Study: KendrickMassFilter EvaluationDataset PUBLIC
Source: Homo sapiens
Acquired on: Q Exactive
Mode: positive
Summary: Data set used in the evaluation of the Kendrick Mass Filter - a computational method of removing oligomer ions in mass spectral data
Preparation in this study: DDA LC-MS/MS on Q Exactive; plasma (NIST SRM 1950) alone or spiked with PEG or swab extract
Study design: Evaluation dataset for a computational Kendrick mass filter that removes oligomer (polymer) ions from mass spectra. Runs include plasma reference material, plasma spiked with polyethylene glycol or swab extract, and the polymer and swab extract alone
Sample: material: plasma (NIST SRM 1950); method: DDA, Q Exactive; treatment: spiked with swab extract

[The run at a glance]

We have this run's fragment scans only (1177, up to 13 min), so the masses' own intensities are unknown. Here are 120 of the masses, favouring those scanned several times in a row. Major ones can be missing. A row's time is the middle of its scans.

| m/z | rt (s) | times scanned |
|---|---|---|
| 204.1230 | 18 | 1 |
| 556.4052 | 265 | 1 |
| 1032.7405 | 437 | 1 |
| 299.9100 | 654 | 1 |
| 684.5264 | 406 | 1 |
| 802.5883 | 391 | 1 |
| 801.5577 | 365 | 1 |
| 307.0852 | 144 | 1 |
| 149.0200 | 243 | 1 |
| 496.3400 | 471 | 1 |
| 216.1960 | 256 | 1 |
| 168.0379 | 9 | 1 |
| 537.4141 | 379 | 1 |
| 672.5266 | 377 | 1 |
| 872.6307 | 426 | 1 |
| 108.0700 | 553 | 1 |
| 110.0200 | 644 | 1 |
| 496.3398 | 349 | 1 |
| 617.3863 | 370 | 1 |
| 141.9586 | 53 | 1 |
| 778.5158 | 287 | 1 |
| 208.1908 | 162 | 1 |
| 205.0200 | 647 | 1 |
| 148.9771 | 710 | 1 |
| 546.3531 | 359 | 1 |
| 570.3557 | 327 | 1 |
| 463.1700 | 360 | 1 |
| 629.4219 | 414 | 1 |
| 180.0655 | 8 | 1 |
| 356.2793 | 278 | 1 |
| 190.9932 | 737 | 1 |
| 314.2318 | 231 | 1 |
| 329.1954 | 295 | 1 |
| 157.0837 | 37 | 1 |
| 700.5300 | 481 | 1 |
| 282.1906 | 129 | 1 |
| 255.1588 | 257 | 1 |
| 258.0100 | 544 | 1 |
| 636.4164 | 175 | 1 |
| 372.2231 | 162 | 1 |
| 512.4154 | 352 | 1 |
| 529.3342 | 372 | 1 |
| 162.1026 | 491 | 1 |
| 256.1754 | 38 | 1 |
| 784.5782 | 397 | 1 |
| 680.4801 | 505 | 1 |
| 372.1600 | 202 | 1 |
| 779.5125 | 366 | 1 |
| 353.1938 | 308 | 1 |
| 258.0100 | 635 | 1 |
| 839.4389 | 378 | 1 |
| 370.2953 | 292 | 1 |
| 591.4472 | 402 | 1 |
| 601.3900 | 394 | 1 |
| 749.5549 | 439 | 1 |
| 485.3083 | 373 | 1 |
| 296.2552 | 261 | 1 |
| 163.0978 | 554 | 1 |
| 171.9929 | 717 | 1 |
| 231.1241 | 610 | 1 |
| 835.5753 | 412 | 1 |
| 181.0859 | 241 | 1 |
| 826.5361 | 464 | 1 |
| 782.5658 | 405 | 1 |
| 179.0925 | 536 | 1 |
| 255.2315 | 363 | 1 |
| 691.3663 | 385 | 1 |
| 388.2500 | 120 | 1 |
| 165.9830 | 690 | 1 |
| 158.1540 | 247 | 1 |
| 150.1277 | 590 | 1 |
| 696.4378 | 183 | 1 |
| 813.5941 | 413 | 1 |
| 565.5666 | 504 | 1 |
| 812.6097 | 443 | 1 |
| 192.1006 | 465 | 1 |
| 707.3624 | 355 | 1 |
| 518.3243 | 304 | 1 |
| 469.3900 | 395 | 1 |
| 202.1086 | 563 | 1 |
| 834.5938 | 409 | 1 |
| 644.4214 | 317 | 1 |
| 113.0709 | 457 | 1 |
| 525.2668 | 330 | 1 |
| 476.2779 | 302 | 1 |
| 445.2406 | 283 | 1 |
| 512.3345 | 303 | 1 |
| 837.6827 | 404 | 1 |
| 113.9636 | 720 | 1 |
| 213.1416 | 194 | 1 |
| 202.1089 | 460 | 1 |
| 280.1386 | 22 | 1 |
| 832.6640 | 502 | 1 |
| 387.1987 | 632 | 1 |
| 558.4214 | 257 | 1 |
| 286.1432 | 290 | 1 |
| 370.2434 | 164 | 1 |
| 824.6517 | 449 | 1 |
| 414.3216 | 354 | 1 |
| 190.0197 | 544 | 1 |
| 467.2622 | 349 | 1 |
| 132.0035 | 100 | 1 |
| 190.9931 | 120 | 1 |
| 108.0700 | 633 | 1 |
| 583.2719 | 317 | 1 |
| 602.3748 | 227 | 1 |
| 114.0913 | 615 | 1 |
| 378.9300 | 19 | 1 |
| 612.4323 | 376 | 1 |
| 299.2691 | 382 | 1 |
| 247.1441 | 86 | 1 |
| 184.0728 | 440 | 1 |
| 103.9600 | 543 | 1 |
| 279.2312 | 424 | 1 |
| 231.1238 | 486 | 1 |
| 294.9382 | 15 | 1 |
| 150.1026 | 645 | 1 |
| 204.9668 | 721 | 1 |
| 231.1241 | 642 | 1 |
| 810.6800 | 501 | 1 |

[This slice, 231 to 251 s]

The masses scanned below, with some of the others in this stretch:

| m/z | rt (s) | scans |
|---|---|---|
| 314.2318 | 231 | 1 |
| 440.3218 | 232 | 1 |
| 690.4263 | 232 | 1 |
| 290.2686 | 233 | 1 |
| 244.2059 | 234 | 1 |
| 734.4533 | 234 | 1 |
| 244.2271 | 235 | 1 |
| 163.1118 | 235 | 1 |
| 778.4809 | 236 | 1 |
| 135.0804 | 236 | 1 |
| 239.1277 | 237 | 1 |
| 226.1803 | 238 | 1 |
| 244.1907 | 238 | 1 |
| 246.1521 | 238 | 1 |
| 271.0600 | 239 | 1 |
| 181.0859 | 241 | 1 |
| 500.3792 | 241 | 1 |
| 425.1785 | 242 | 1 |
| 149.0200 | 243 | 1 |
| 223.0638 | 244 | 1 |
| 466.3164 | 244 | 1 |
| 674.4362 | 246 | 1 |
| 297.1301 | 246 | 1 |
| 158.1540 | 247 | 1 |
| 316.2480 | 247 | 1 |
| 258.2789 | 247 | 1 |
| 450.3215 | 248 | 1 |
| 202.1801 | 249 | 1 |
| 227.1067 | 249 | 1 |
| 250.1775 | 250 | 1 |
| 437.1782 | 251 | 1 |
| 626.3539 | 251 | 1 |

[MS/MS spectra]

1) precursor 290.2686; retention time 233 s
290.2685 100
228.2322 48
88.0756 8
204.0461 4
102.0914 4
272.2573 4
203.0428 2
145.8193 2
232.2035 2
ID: Ion C16H36NO3+, likely [M+H]+ of C16H35NO3; structure open.
Annotated peaks:
  m/z 88.0756 C4H10NO+
  m/z 102.0914 C5H12NO+
  m/z 228.2322 C14H30NO+ (loss of C2H6O2)
  m/z 290.2685 C16H36NO3+ precursor
Chance of each structure for C16H35NO3 [M+H]+:
  N,N-bis(2-hydroxyethyl)dodecan-1-amine oxide, CCCCCCCCCCCC[N+]([O-])(CCO)CCO 0.23
  2-[decyl-[2-(2-hydroxyethoxy)ethyl]amino]ethanol, CCCCCCCCCCN(CCO)CCOCCO 0.21
  1-[bis(2-hydroxyethyl)amino]dodecan-2-ol, CCCCCCCCCCC(O)CN(CCO)CCO 0.05
  something else 0.51

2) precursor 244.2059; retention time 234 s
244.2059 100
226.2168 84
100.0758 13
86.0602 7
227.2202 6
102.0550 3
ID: Formula: undetermined. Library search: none.

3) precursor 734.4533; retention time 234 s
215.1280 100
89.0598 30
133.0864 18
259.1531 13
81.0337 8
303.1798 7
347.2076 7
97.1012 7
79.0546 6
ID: Ion C33H68NO16+, likely [M+NH4]+ of C33H64O16; structure open.
Annotated peaks:
  m/z 79.0546 C6H7+
  m/z 81.0337 C5H5O+
  m/z 89.0598 C4H9O2+
  m/z 97.1012 C7H13+
  m/z 133.0864 C6H13O3+
  m/z 215.1280 C11H19O4+
  m/z 303.1798 C15H27O6+
  m/z 347.2076 C17H31O7+

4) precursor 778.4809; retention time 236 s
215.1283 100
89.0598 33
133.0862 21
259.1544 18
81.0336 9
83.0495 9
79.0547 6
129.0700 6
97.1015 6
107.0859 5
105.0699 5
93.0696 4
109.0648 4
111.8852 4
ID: Ion C35H72NO17+, likely [M+NH4]+ of C35H68O17; structure open.
Annotated peaks:
  m/z 79.0547 C6H7+
  m/z 81.0336 C5H5O+
  m/z 83.0495 C5H7O+
  m/z 89.0598 C4H9O2+
  m/z 93.0696 C7H9+
  m/z 97.1015 C7H13+
  m/z 105.0699 C8H9+
  m/z 107.0859 C8H11+
  m/z 109.0648 C7H9O+
  m/z 129.0700 C10H9+
  m/z 133.0862 C6H13O3+
  m/z 215.1283 C11H19O4+
  m/z 259.1544 C13H23O5+
Chance of each structure for C35H68O17 [M+NH4]+:
  O=C(O)CCCCCCCC(=O)OCCOCCOCCOCCOCCOCCOCCOCCOCCOCCOCCOCCOCCO (in silico) 0.22
  something else 0.78

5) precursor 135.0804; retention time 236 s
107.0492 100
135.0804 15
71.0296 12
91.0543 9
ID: Composition C9H11O+; not identified further.
Annotated peaks:
  m/z 91.0543 C7H7+ (loss of C2H4O)
  m/z 107.0492 C7H7O+ (loss of C2H4)
  m/z 135.0804 C9H11O+ precursor

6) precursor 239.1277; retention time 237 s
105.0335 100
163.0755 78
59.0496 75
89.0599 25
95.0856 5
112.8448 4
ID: Ion C13H19O4+, likely [M+H]+ of C13H18O4; structure open.
Annotated peaks:
  m/z 59.0496 C3H7O+
  m/z 89.0599 C4H9O2+
  m/z 95.0856 C7H11+
  m/z 105.0335 C7H5O+
  m/z 163.0755 C10H11O2+ (loss of C3H8O2)
Chance of each structure for C13H18O4 [M+H]+:
  2-[2-(2-methoxyethoxy)ethoxy]-1-phenylethanone, COCCOCCOCC(=O)c1ccccc1 0.14
  1-(2-hydroxypropoxy)propan-2-yl benzoate, CC(O)COCC(C)OC(=O)c1ccccc1 0.09
  something else 0.77

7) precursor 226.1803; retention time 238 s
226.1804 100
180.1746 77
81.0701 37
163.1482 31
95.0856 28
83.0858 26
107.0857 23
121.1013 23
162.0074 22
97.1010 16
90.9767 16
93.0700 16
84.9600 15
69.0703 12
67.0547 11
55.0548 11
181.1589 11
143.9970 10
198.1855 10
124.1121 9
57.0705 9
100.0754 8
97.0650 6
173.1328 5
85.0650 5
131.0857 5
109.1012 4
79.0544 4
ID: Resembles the [M+H-H2O]+ spectrum of FA 13:1;O2 (m/z 227.1642); the precursor differs by +HN -O. Ion formula C13H24NO2+. Probably O replaced by NH (such as acid to amide); the site is not known. The formula is firmer than the structure.
Annotated peaks:
  m/z 55.0548 C4H7+
  m/z 57.0705 C4H9+
  m/z 67.0547 C5H7+
  m/z 69.0703 C5H9+
  m/z 79.0544 C6H7+
  m/z 81.0701 C6H9+
  m/z 83.0858 C6H11+
  m/z 85.0650 C5H9O+
  m/z 93.0700 C7H9+
  m/z 95.0856 C7H11+
  m/z 97.0650 C6H9O+
  m/z 97.1010 C7H13+
  m/z 100.0754 C5H10NO+
  m/z 107.0857 C8H11+
  m/z 109.1012 C8H13+
  m/z 121.1013 C9H13+
  m/z 124.1121 C8H14N+
  m/z 163.1482 C12H19+ (loss of CH5NO2)
  m/z 180.1746 C12H22N+ (loss of CH2O2)
  m/z 181.1589 C12H21O+ (loss of CH3NO)
  m/z 226.1804 C13H24NO2+ precursor

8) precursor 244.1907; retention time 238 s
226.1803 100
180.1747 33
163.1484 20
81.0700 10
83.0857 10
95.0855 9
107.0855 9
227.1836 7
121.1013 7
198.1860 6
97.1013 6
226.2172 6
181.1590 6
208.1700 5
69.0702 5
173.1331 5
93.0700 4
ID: Ion C13H26NO3+, likely [M+H]+ of C13H25NO3; structure open.
Annotated peaks:
  m/z 69.0702 C5H9+
  m/z 81.0700 C6H9+
  m/z 83.0857 C6H11+
  m/z 93.0700 C7H9+
  m/z 95.0855 C7H11+
  m/z 97.1013 C7H13+
  m/z 107.0855 C8H11+
  m/z 121.1013 C9H13+
  m/z 163.1484 C12H19+
  m/z 173.1331 C13H17+
  m/z 180.1747 C12H22N+ (loss of CH2O2 + H2O)
  m/z 181.1590 C12H21O+ (loss of CH5NO2)
  m/z 198.1860 C12H24NO+ (loss of CH2O2)
  m/z 208.1700 C13H22NO+ (loss of 2 H2O)
  m/z 226.1803 C13H24NO2+ (loss of H2O)
Chance of each structure for C13H25NO3 [M+H]+:
  13-amino-13-oxotridecanoic acid, NC(=O)CCCCCCCCCCCC(=O)O (in silico) 0.21
  something else 0.79

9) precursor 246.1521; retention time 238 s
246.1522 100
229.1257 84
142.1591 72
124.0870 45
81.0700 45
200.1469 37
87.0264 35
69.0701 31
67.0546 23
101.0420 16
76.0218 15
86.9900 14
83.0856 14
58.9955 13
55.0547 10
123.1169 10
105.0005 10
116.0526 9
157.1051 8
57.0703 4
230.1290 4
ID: [M+H]+ of C12H23NO2S; best candidate, uncertain: 2-octyl-1,3-thiazolidine-4-carboxylic acid, CCCCCCCCC1NC(C(=O)O)CS1.
Annotated peaks:
  m/z 55.0547 C4H7+
  m/z 57.0703 C4H9+
  m/z 58.9955 C2H3S+
  m/z 67.0546 C5H7+
  m/z 69.0701 C5H9+
  m/z 76.0218 C2H6NS+
  m/z 81.0700 C6H9+
  m/z 83.0856 C6H11+
  m/z 86.9900 C3H3OS+
  m/z 87.0264 C4H7S+
  m/z 101.0420 C5H9S+
  m/z 105.0005 C3H5O2S+
  m/z 116.0526 C5H10NS+
  m/z 123.1169 C9H15+
  m/z 142.1591 C9H20N+
  m/z 157.1051 C9H17S+ (loss of C3H7NO2)
  m/z 200.1469 C11H22NS+ (loss of CH2O2)
  m/z 229.1257 C12H21O2S+ (loss of NH3)
  m/z 246.1522 C12H24NO2S+ precursor
Chance of each structure for C12H23NO2S [M+H]+:
  2-octyl-1,3-thiazolidine-4-carboxylic acid, CCCCCCCCC1NC(C(=O)O)CS1 0.70
  something else 0.30

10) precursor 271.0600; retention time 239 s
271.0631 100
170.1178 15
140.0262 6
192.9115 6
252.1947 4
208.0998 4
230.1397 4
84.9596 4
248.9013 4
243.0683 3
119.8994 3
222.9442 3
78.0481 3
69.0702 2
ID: By mass alone: 69.0702 C5H9+. Formula: undetermined. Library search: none.

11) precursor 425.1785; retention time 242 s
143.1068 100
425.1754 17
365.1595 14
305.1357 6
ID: Tentative composition C19H30NaO9+.
Annotated peaks:
  m/z 143.1068 C8H15O2+
  m/z 305.1357 C15H22NaO5+
  m/z 365.1595 C19H25O7+
  m/z 425.1754 C19H30NaO9+ precursor
Chance of each structure for C19H30O9 [M+Na]+:
  CCC(C)(C)C(=O)OCCOC(=O)COCOC(=O)C1CCCCC1C(=O)O 0.08
  C=C(C)C(=O)OCC(O)COC(=O)CCC(=O)OCCOC(=O)C(C)(C)CC 0.04
  something else 0.88

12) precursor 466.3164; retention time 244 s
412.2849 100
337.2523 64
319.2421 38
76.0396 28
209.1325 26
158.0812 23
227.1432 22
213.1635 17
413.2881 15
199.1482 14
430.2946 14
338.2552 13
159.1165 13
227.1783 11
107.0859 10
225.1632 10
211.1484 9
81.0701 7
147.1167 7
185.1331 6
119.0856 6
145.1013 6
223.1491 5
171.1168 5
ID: Putatively glycocholic acid (C26H43NO6, [M+H]+): CC(CCC(O)=NCC(=O)O)C1CCC2C3C(O)CC4CC(O)CCC4(C)C3CC(O)C12C.
Annotated peaks:
  m/z 76.0396 C2H6NO2+
  m/z 81.0701 C6H9+
  m/z 107.0859 C8H11+
  m/z 119.0856 C9H11+
  m/z 145.1013 C11H13+
  m/z 147.1167 C11H15+
  m/z 158.0812 C7H12NO3+
  m/z 159.1165 C12H15+
  m/z 171.1168 C13H15+
  m/z 185.1331 C14H17+
  m/z 199.1482 C15H19+
  m/z 209.1325 C16H17+
  m/z 211.1484 C16H19+
  m/z 213.1635 C16H21+
  m/z 223.1491 C17H19+
  m/z 225.1632 C17H21+
  m/z 227.1432 C16H19O+
  m/z 319.2421 C24H31+
  m/z 337.2523 C24H33O+
  m/z 412.2849 C26H38NO3+ (loss of 3 H2O)
  m/z 430.2946 C26H40NO4+ (loss of 2 H2O)

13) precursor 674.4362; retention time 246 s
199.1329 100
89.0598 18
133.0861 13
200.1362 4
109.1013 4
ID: Candidate ion formulas, none certain: C33H66NNaO9P+ 0.83. If right, neutral C33H66NO9P, [M+Na]+. If C33H66NNaO9P+: fragment formulas: 199.1329 C11H19O3+, 109.1013 C8H13+. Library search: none.

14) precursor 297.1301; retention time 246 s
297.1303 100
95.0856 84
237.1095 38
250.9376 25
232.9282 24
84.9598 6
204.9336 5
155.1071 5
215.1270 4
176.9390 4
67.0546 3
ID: Ion C13H22NaO6+, likely [M+Na]+ of C13H22O6; structure open.
Annotated peaks:
  m/z 67.0546 C5H7+
  m/z 95.0856 C7H11+
  m/z 155.1071 C9H15O2+
  m/z 215.1270 C11H19O4+ (loss of C2H3NaO2)
  m/z 237.1095 C11H18NaO4+ (loss of C2H4O2)
  m/z 297.1303 C13H22NaO6+ precursor
Chance of each structure for C13H22O6 [M+Na]+:
  2,2-bis(acetyloxymethyl)pentyl acetate, CCCC(COC(C)=O)(COC(C)=O)COC(C)=O 0.14
  4,7-diacetyloxyheptyl acetate, CC(=O)OCCCC(CCCOC(C)=O)OC(C)=O 0.06
  (3,5-diacetyloxy-2,4-dimethylpentyl) acetate, CC(=O)OCC(C)C(OC(C)=O)C(C)COC(C)=O 0.06
  CCCCC(OC(C)=O)C(COC(C)=O)OC(C)=O (in silico) 0.06
  something else 0.68

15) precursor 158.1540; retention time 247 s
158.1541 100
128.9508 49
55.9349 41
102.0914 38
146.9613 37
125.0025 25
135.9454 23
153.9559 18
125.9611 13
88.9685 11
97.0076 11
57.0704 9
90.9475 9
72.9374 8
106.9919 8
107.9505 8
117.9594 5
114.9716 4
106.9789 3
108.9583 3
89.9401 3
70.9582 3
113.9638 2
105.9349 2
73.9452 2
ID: Ion C9H20NO+, likely [M+H]+ of C9H19NO; structure open. Some main peaks are unassigned, so the spectrum may be mixed.

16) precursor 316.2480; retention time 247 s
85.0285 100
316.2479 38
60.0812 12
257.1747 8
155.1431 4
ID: CAR 10:0, C17H33NO4, [M+H]+ (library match). The spectrum gives chain length, not branching or attachment site.
Annotated peaks:
  m/z 60.0812 C3H10N+
  m/z 85.0285 C4H5O2+
  m/z 155.1431 C10H19O+
  m/z 257.1747 C14H25O4+ (loss of C3H9N)
  m/z 316.2479 C17H34NO4+ precursor

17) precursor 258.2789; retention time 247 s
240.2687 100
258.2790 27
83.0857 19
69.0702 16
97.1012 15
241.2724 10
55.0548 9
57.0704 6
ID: Ion C16H36NO+, likely [M+H]+ of C16H35NO; structure open.
Annotated peaks:
  m/z 55.0548 C4H7+
  m/z 57.0704 C4H9+
  m/z 69.0702 C5H9+
  m/z 83.0857 C6H11+
  m/z 97.1012 C7H13+
  m/z 240.2687 C16H34N+ (loss of H2O)
  m/z 258.2790 C16H36NO+ precursor
Chance of each structure for C16H35NO [M+H]+:
  1-aminohexadecan-2-ol, CCCCCCCCCCCCCCC(O)CN 0.22
  CCCCCCCCCCCCC(O)CCCN (in silico) 0.03
  something else 0.75

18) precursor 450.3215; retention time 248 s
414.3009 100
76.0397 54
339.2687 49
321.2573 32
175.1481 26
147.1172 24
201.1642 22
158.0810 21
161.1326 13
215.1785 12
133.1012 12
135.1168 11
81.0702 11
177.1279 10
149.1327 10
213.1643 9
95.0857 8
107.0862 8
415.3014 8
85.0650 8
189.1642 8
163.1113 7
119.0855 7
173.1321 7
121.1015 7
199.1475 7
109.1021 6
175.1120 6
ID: [M+H]+ of Glycoursodeoxycholic acid (C26H43NO5); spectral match. CC(CCC(=O)NCC(=O)O)C1CCC2C3C(O)CC4CC(O)CCC4(C)C3CCC12C.
Annotated peaks:
  m/z 76.0397 C2H6NO2+
  m/z 81.0702 C6H9+
  m/z 85.0650 C5H9O+
  m/z 95.0857 C7H11+
  m/z 107.0862 C8H11+
  m/z 109.1021 C8H13+
  m/z 119.0855 C9H11+
  m/z 121.1015 C9H13+
  m/z 133.1012 C10H13+
  m/z 135.1168 C10H15+
  m/z 147.1172 C11H15+
  m/z 149.1327 C11H17+
  m/z 158.0810 C7H12NO3+
  m/z 161.1326 C12H17+
  m/z 163.1113 C11H15O+
  m/z 173.1321 C13H17+
  m/z 175.1120 C12H15O+
  m/z 175.1481 C13H19+
  m/z 177.1279 C12H17O+
  m/z 189.1642 C14H21+
  m/z 199.1475 C15H19+
  m/z 201.1642 C15H21+
  m/z 213.1643 C16H21+
  m/z 321.2573 C24H33+
  m/z 339.2687 C24H35O+
  m/z 414.3009 C26H40NO3+ (loss of 2 H2O)

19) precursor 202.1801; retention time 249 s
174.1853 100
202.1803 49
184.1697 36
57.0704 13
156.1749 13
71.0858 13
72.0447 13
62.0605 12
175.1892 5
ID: Ion C11H24NO2+, likely [M+H]+ of C11H23NO2; structure open.
Annotated peaks:
  m/z 57.0704 C4H9+
  m/z 62.0605 C2H8NO+
  m/z 71.0858 C5H11+
  m/z 72.0447 C3H6NO+
  m/z 156.1749 C10H22N+ (loss of CH2O2)
  m/z 174.1853 C10H24NO+ (loss of CO)
  m/z 184.1697 C11H22NO+ (loss of H2O)
  m/z 202.1803 C11H24NO2+ precursor
Chance of each structure for C11H23NO2 [M+H]+:
  CCCCCCCCN(C=O)CCO (in silico) 0.19
  something else 0.81

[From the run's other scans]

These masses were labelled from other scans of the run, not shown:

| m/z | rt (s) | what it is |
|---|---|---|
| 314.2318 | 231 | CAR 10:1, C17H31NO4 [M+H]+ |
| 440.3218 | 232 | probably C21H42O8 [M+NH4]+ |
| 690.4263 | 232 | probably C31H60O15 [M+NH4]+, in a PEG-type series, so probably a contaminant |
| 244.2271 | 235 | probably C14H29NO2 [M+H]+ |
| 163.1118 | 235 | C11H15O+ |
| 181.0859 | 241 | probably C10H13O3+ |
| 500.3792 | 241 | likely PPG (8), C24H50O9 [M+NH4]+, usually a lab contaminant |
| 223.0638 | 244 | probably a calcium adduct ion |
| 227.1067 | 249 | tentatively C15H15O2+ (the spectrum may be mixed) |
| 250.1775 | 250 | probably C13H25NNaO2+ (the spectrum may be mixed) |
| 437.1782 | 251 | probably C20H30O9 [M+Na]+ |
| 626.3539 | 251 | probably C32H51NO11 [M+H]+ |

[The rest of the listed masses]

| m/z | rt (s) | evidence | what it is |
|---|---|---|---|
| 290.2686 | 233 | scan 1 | probably C16H35NO3 [M+H]+ |
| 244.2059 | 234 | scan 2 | unassigned |
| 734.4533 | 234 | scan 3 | probably C33H64O16 [M+NH4]+, in a PEG-type series, so probably a contaminant |
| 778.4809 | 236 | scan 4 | probably C35H68O17 [M+NH4]+, in a PEG-type series, so probably a contaminant |
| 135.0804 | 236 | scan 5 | C9H11O+ |
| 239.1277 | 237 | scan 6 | probably C13H18O4 [M+H]+ |
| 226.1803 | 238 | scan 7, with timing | probably [M+H-H2O]+ of the molecule that gives 244.1907 (C13H25NO3) |
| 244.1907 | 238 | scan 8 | probably C13H25NO3 [M+H]+ |
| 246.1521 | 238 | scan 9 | tentatively 2-octyl-1,3-thiazolidine-4-carboxylic acid, C12H23NO2S [M+H]+ |
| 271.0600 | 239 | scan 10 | unassigned |
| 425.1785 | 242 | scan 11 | tentatively C19H30NaO9+ |
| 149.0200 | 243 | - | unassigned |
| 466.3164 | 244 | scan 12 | putatively glycocholic acid, C26H43NO6 [M+H]+ |
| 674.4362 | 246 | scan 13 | unassigned |
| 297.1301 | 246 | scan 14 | probably C13H22O6 [M+Na]+ |
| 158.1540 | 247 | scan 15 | probably C9H19NO [M+H]+ (the spectrum may be mixed) |
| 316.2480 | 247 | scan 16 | putatively CAR 10:0, C17H33NO4 [M+H]+ |
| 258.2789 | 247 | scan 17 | probably C16H35NO [M+H]+ |
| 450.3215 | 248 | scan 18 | putatively Glycoursodeoxycholic acid, C26H43NO5 [M+H]+ |
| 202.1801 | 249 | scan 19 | probably C11H23NO2 [M+H]+ |

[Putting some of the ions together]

- At 238 s, 2 masses probably come from one molecule, C13H25NO3: 244.1907 [M+H]+ and 226.1803 [M+H-H2O]+.